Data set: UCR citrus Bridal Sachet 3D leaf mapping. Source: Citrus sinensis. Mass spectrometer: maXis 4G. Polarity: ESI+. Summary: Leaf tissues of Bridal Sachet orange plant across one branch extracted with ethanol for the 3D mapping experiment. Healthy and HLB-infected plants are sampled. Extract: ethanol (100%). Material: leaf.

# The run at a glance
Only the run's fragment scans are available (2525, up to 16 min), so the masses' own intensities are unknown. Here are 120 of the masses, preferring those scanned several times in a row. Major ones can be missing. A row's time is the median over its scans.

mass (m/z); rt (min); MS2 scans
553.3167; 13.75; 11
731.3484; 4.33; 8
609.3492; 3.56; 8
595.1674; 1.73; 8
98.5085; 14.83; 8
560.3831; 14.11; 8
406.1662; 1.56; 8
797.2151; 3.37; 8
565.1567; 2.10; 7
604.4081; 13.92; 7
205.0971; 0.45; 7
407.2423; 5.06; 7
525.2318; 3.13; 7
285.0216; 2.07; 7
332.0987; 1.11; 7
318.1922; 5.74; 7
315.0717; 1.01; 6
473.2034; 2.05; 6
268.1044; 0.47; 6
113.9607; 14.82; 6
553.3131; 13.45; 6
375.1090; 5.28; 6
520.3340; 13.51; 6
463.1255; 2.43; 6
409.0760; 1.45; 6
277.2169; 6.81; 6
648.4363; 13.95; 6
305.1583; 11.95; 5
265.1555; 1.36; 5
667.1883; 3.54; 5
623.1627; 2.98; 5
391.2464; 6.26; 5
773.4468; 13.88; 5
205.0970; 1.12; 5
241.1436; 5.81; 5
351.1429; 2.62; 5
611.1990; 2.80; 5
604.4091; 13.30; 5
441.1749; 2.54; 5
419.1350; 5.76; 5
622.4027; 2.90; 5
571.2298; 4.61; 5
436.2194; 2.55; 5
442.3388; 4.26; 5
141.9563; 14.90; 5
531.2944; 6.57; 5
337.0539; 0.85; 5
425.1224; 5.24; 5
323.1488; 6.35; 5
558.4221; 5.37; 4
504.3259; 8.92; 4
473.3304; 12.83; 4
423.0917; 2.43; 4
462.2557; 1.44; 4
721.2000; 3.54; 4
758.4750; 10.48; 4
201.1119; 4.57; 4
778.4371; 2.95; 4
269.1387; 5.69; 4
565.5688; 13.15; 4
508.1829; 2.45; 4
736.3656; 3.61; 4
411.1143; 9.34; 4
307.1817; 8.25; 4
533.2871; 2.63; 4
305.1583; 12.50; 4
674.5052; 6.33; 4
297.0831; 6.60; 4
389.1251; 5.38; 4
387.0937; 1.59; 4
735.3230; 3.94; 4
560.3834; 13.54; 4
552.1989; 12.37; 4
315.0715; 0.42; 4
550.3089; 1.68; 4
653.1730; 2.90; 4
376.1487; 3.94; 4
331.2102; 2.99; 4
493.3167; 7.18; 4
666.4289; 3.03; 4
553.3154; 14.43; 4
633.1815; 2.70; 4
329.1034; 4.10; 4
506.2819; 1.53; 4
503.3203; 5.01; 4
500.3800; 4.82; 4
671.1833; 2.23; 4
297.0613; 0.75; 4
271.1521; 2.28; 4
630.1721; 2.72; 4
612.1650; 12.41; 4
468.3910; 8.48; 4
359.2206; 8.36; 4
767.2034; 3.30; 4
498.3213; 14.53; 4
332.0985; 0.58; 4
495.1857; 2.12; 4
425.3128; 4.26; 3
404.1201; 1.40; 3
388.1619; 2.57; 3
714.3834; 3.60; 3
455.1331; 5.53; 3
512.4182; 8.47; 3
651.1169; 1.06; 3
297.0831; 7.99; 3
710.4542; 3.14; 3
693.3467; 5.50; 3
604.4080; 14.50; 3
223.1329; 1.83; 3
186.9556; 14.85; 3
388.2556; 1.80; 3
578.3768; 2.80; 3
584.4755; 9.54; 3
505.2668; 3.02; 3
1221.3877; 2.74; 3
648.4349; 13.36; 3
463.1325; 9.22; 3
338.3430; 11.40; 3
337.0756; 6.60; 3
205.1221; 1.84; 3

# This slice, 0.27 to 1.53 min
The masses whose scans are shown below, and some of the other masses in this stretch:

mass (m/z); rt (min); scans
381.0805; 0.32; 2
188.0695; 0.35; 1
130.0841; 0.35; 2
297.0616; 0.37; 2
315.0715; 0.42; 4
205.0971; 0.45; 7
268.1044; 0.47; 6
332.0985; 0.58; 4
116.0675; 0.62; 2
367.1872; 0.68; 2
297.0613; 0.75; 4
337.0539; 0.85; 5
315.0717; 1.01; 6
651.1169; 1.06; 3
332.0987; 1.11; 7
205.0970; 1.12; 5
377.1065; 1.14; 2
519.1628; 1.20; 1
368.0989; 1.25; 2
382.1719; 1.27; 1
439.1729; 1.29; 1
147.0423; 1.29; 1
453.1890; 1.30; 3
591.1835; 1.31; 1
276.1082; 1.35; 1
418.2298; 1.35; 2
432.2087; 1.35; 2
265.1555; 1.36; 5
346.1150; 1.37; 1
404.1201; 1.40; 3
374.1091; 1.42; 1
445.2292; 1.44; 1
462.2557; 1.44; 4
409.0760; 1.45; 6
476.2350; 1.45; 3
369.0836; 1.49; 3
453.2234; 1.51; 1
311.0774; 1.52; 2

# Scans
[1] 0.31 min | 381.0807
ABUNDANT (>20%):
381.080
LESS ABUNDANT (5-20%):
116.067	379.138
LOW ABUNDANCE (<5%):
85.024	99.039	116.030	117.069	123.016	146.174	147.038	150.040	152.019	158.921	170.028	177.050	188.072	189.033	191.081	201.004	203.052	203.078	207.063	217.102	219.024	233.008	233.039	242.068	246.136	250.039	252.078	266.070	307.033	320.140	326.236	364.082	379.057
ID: Tentative composition C12H22KO11+. Another ion of the same compound would help confirm this.

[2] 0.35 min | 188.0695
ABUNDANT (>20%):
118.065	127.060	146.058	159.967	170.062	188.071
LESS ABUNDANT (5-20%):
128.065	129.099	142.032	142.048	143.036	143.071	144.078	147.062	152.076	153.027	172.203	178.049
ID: Composition C11H10NO2+; not identified further.

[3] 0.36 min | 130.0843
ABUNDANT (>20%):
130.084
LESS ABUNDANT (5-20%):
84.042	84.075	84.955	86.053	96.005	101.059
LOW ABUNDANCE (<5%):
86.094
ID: Precursor loses CO2 to 86.094, C2H6O to 84.042.

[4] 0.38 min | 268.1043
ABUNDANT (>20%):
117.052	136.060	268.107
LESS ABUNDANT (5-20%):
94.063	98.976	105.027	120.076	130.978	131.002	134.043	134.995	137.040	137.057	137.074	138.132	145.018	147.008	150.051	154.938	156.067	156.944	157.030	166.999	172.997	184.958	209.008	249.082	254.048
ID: C10H14N5O4+; most likely C10H13N5O4 as [M+H]+. No structure assigned. A better scan would help confirm this.
Ranked candidates for C10H13N5O4 [M+H]+:
  Adenosine, Nc1ncnc2c1ncn2C1OC(CO)C(O)C1O 0.19
  none of these 0.81
Peak formulas, by exact mass:
  120.076: C3H10N3O2+
  134.043: C4H8NO4+
  150.051: C3H8N3O4+

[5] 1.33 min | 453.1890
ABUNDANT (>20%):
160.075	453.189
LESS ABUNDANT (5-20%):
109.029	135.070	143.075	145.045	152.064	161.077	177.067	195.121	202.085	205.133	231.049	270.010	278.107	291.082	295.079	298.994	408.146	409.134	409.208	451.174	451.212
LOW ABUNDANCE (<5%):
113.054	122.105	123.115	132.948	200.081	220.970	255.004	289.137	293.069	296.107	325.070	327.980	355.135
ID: Composition C21H29N2O9+; not identified further. A better scan would help confirm this.

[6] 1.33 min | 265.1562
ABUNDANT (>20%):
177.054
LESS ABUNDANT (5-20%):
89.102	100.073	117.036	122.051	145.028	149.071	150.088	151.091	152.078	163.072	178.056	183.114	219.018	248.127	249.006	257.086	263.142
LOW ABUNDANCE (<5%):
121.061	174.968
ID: Likely Feruloylputrescine, COc1cc(C=CC(=O)NCCCCN)ccc1O or a close isomer (C14H20N2O3, [M+H]+). A better scan would help confirm this.
Ranked candidates for C14H20N2O3 [M+H]+:
  Feruloylputrescine, COc1cc(C=CC(=O)NCCCCN)ccc1O 0.38
  COc1ccc(C=CC(=O)NCCCCN)cc1O 0.17
  none of these 0.45
Peak formulas, by exact mass:
  145.028: C9H5O2+
  149.071: C8H9N2O+
  177.054: C10H9O3+ (loss of C4H12N2)
  248.127: C14H18NO3+ (loss of NH3)

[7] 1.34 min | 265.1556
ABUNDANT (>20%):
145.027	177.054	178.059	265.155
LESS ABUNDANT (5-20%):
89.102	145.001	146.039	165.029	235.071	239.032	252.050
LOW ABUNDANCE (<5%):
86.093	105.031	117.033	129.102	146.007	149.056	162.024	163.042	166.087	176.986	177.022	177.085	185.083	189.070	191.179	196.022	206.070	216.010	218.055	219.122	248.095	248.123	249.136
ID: Likely Feruloylputrescine, COc1cc(C=CC(=O)NCCCCN)ccc1O or a close isomer (C14H20N2O3, [M+H]+). Class: Cinnamic acids and derivatives.
Ranked candidates for C14H20N2O3 [M+H]+:
  Feruloylputrescine, COc1cc(C=CC(=O)NCCCCN)ccc1O 0.43
  COc1ccc(C=CC(=O)NCCCCN)cc1O 0.19
  none of these 0.38
Peak formulas, by exact mass:
  117.033: C8H5O+
  145.027: C9H5O2+
  165.029: C7H5N2O3+
  166.087: C9H12NO2+ (loss of C5H9NO)
  177.054: C10H9O3+ (loss of C4H12N2)
  265.155: C14H21N2O3+ precursor

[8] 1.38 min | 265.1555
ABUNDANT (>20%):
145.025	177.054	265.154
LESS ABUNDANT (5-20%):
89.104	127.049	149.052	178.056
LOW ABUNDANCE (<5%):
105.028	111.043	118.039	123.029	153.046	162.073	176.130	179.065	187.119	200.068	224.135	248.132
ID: [M+H]+ of C14H20N2O3; a weak lead is Feruloylputrescine, COc1cc(C=CC(=O)NCCCCN)ccc1O or something close to it. A better scan would help confirm this.
Ranked candidates for C14H20N2O3 [M+H]+:
  Feruloylputrescine, COc1cc(C=CC(=O)NCCCCN)ccc1O 0.34
  COc1ccc(C=CC(=O)NCCCCN)cc1O 0.05
  none of these 0.61
Peak formulas, by exact mass:
  127.049: C5H7N2O2+
  177.054: C10H9O3+ (loss of C4H12N2)
  265.154: C14H21N2O3+ precursor

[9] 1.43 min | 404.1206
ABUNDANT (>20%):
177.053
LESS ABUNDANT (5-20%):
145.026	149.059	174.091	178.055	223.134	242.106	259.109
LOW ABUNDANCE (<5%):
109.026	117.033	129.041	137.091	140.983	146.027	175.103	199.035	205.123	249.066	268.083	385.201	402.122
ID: Likely O-Feruloylgalactaric acid, COc1cc(C=CC(=O)OC(C(=O)O)C(O)C(O)C(O)C(=O)O)ccc1O (C16H18O11, [M+NH4]+).
Ranked candidates for C16H18O11 [M+NH4]+:
  O-Feruloylgalactaric acid, COc1cc(C=CC(=O)OC(C(=O)O)C(O)C(O)C(O)C(=O)O)ccc1O 0.77
  none of these 0.23
Peak formulas, by exact mass:
  145.026: C9H5O2+
  149.059: C9H9O2+ (piece *C=Cc1ccc(O)c(OC)c1)
  174.091: C11H12NO+
  177.053: C10H9O3+ feruloyl acylium
  205.123: C13H17O2+
  223.134: C13H19O3+
  268.083: C12H14NO6+

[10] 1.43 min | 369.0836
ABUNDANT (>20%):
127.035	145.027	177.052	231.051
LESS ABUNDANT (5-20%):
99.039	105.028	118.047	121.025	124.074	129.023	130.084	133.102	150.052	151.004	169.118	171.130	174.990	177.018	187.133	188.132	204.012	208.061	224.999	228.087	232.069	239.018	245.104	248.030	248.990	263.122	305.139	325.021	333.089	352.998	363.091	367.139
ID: Tentative composition C16H17O10+. A better scan would help confirm this. Much of the strong signal is not assigned to this ion.

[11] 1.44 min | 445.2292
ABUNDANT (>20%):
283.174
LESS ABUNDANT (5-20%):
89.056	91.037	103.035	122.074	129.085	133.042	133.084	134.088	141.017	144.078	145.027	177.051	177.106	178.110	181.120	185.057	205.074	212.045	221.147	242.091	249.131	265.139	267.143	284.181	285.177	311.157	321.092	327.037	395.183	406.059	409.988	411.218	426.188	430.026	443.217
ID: Composition C18H37O12+; not identified further. Another ion of the same compound would help confirm this.
Peak formulas, by exact mass:
  91.037: C3H7O3+
  133.084: C6H13O3+
  141.017: C6H5O4+
  145.027: C9H5O2+
  181.120: C11H17O2+
  249.131: C11H21O6+
  267.143: C11H23O7+
  283.174: C12H27O7+

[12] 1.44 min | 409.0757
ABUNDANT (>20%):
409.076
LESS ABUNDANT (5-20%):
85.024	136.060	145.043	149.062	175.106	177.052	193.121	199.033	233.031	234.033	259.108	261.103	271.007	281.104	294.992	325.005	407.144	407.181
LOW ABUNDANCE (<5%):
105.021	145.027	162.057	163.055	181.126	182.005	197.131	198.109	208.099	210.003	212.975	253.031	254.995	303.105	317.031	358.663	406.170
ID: Appears at about the same time as scan 9, and the two masses fit one molecule, C16H18O11, as [M+NH4]+ there and [M+Na]+ here. That would make the ion C16H18NaO11+.

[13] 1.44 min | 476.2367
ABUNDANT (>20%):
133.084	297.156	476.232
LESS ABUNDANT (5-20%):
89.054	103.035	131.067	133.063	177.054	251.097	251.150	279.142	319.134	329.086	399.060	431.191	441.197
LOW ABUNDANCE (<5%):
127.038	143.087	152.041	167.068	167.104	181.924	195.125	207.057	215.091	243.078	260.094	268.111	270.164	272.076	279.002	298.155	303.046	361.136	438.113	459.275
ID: Tentative composition C18H38NO13+. A better scan would help confirm this.
Peak formulas, by exact mass:
  133.063: C9H9O+
  133.084: C6H13O3+
  177.054: C10H9O3+
  243.078: C18H11O+
  279.142: C12H23O7+
  441.197: C18H33O12+ (loss of H2O + NH3)
  476.232: C18H38NO13+ precursor

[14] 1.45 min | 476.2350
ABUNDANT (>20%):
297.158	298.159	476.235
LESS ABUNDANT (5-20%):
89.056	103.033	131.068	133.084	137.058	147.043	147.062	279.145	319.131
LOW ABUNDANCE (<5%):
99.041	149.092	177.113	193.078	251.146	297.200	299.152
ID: Tentative composition C18H38NO13+.
Peak formulas, by exact mass:
  133.084: C6H13O3+
  137.058: C8H9O2+
  147.043: C9H7O2+
  476.235: C18H38NO13+ precursor

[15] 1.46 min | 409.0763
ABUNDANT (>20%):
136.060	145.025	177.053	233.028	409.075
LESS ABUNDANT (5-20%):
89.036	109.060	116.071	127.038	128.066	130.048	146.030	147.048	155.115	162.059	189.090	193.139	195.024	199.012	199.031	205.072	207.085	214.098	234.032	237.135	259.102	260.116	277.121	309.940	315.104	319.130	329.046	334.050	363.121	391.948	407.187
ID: Comes out with scan 9, and the two masses fit one molecule, C16H18O11, as [M+NH4]+ there and [M+Na]+ here. Likely O-Feruloylgalactaric acid, COc1cc(C=CC(=O)OC(C(=O)O)C(O)C(O)C(O)C(=O)O)ccc1O (C16H18O11, [M+Na]+). Class: Organooxygen compounds. A better scan would help confirm this.
Ranked candidates for C16H18O11 [M+Na]+:
  O-Feruloylgalactaric acid, COc1cc(C=CC(=O)OC(C(=O)O)C(O)C(O)C(O)C(=O)O)ccc1O 0.80
  none of these 0.20
Peak formulas, by exact mass:
  127.038: C6H7O3+
  145.025: C7H6NaO2+
  189.090: C12H13O2+
  195.024: C7H8NaO5+
  207.085: C8H15O6+
  329.046: C11H14NaO10+ (loss of C5H4O)
  409.075: C16H18NaO11+ precursor

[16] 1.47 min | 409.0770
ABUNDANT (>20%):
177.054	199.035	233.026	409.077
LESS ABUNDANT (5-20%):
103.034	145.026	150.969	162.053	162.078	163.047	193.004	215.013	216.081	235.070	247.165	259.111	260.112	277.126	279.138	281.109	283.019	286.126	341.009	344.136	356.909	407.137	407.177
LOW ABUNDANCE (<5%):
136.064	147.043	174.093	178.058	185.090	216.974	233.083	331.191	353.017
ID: Appears at about the same time as scan 9, and together they fit one molecule, C16H18O11, as [M+NH4]+ there and [M+Na]+ here. So this ion is probably C16H18NaO11+.
Ranked candidates for C16H18O11 [M+Na]+:
  O-Feruloylgalactaric acid, COc1cc(C=CC(=O)OC(C(=O)O)C(O)C(O)C(O)C(=O)O)ccc1O 0.15
  none of these 0.85
Peak formulas, by exact mass:
  145.026: C7H6NaO2+
  147.043: C9H7O2+
  177.054: C10H9O3+
  199.035: C10H8NaO3+
  233.026: C6H10NaO8+
  235.070: C14H12NaO2+
  341.009: C11H10NaO11+ (loss of C5H8)
  409.077: C16H18NaO11+ precursor

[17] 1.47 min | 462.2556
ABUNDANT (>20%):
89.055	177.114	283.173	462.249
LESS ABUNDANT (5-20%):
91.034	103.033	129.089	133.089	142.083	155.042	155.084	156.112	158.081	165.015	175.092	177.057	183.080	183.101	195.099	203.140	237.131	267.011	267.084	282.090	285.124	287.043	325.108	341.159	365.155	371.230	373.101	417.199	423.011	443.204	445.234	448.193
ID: Composition C18H40NO12+; not identified further. Class: Organooxygen compounds. A better scan would help confirm this.
Peak formulas, by exact mass:
  129.089: C7H13O2+
  155.084: C12H11+
  158.081: C7H12NO3+
  183.080: C13H11O+
  183.101: C10H15O3+
  195.099: C11H15O3+
  203.140: C14H19O+
  237.131: C10H21O6+
  283.173: C12H27O7+
  371.230: C16H35O9+ (loss of C2H5NO3)
  417.199: C16H33O12+ (loss of C2H7N)
  462.249: C18H40NO12+ precursor

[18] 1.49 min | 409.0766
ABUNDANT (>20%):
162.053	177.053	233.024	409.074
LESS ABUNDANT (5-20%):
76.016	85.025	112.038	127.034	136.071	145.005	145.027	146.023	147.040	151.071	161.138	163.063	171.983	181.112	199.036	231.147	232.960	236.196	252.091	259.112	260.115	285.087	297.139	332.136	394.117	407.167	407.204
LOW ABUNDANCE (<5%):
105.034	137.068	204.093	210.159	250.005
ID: Appears at about the same time as scan 9, and together they fit one molecule, C16H18O11, as [M+NH4]+ there and [M+Na]+ here. That would make the ion C16H18NaO11+.
Ranked candidates for C16H18O11 [M+Na]+:
  O-Feruloylgalactaric acid, COc1cc(C=CC(=O)OC(C(=O)O)C(O)C(O)C(O)C(=O)O)ccc1O 0.14
  none of these 0.86
Peak formulas, by exact mass:
  85.025: C2H6NaO2+
  105.034: C7H5O+
  147.040: C7H8NaO2+
  177.053: C10H9O3+
  199.036: C10H8NaO3+
  409.074: C16H18NaO11+ precursor

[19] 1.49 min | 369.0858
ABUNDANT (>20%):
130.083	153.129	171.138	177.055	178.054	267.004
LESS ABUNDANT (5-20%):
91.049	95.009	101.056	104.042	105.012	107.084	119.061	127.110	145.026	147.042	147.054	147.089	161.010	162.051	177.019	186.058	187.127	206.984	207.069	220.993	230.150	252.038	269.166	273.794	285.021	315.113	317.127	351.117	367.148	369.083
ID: Ranked ion formulas (unconfirmed): C14H17N4O6S+ 0.15.

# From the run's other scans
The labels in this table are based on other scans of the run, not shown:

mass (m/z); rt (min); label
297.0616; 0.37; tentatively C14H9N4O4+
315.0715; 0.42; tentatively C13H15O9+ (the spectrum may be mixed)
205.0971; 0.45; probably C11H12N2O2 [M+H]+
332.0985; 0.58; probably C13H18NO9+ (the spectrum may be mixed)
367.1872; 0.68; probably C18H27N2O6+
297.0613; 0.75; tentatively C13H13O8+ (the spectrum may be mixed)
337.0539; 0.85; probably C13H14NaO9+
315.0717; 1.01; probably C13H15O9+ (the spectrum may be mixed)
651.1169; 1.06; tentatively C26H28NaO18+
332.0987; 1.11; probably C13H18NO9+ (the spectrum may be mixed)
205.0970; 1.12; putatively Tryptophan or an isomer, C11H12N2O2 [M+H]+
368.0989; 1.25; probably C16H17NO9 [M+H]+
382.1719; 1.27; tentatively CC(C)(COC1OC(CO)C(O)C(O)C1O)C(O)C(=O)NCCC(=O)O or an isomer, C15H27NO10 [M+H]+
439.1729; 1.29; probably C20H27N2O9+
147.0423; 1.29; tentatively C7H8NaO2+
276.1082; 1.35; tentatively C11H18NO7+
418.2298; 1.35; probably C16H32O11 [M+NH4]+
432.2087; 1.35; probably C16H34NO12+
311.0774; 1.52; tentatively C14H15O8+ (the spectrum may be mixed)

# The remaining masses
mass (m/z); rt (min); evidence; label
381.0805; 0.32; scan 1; tentatively C12H22KO11+
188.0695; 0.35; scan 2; probably C11H10NO2+
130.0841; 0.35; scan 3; unknown
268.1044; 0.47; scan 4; probably C10H13N5O4 [M+H]+
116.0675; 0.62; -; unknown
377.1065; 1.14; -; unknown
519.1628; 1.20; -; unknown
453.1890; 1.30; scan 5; probably C21H29N2O9+
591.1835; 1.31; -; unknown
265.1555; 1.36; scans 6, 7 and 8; likely Feruloylputrescine or an isomer, C14H20N2O3 [M+H]+
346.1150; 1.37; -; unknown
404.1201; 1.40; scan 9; likely O-Feruloylgalactaric acid, C16H18O11 [M+NH4]+
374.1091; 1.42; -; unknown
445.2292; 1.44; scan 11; probably C18H37O12+
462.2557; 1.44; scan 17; probably C18H40NO12+
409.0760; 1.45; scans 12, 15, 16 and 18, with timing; probably [M+Na]+ of the molecule that gives 404.1201 (likely O-Feruloylgalactaric acid)
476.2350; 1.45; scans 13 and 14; tentatively C18H38NO13+
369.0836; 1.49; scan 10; tentatively C16H17O10+ (the spectrum may be mixed)
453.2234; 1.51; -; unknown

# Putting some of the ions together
- At 1.40 min, 2 masses probably come from one molecule, likely O-Feruloylgalactaric acid (C16H18O11): 404.1201 [M+NH4]+ and 409.0760 [M+Na]+.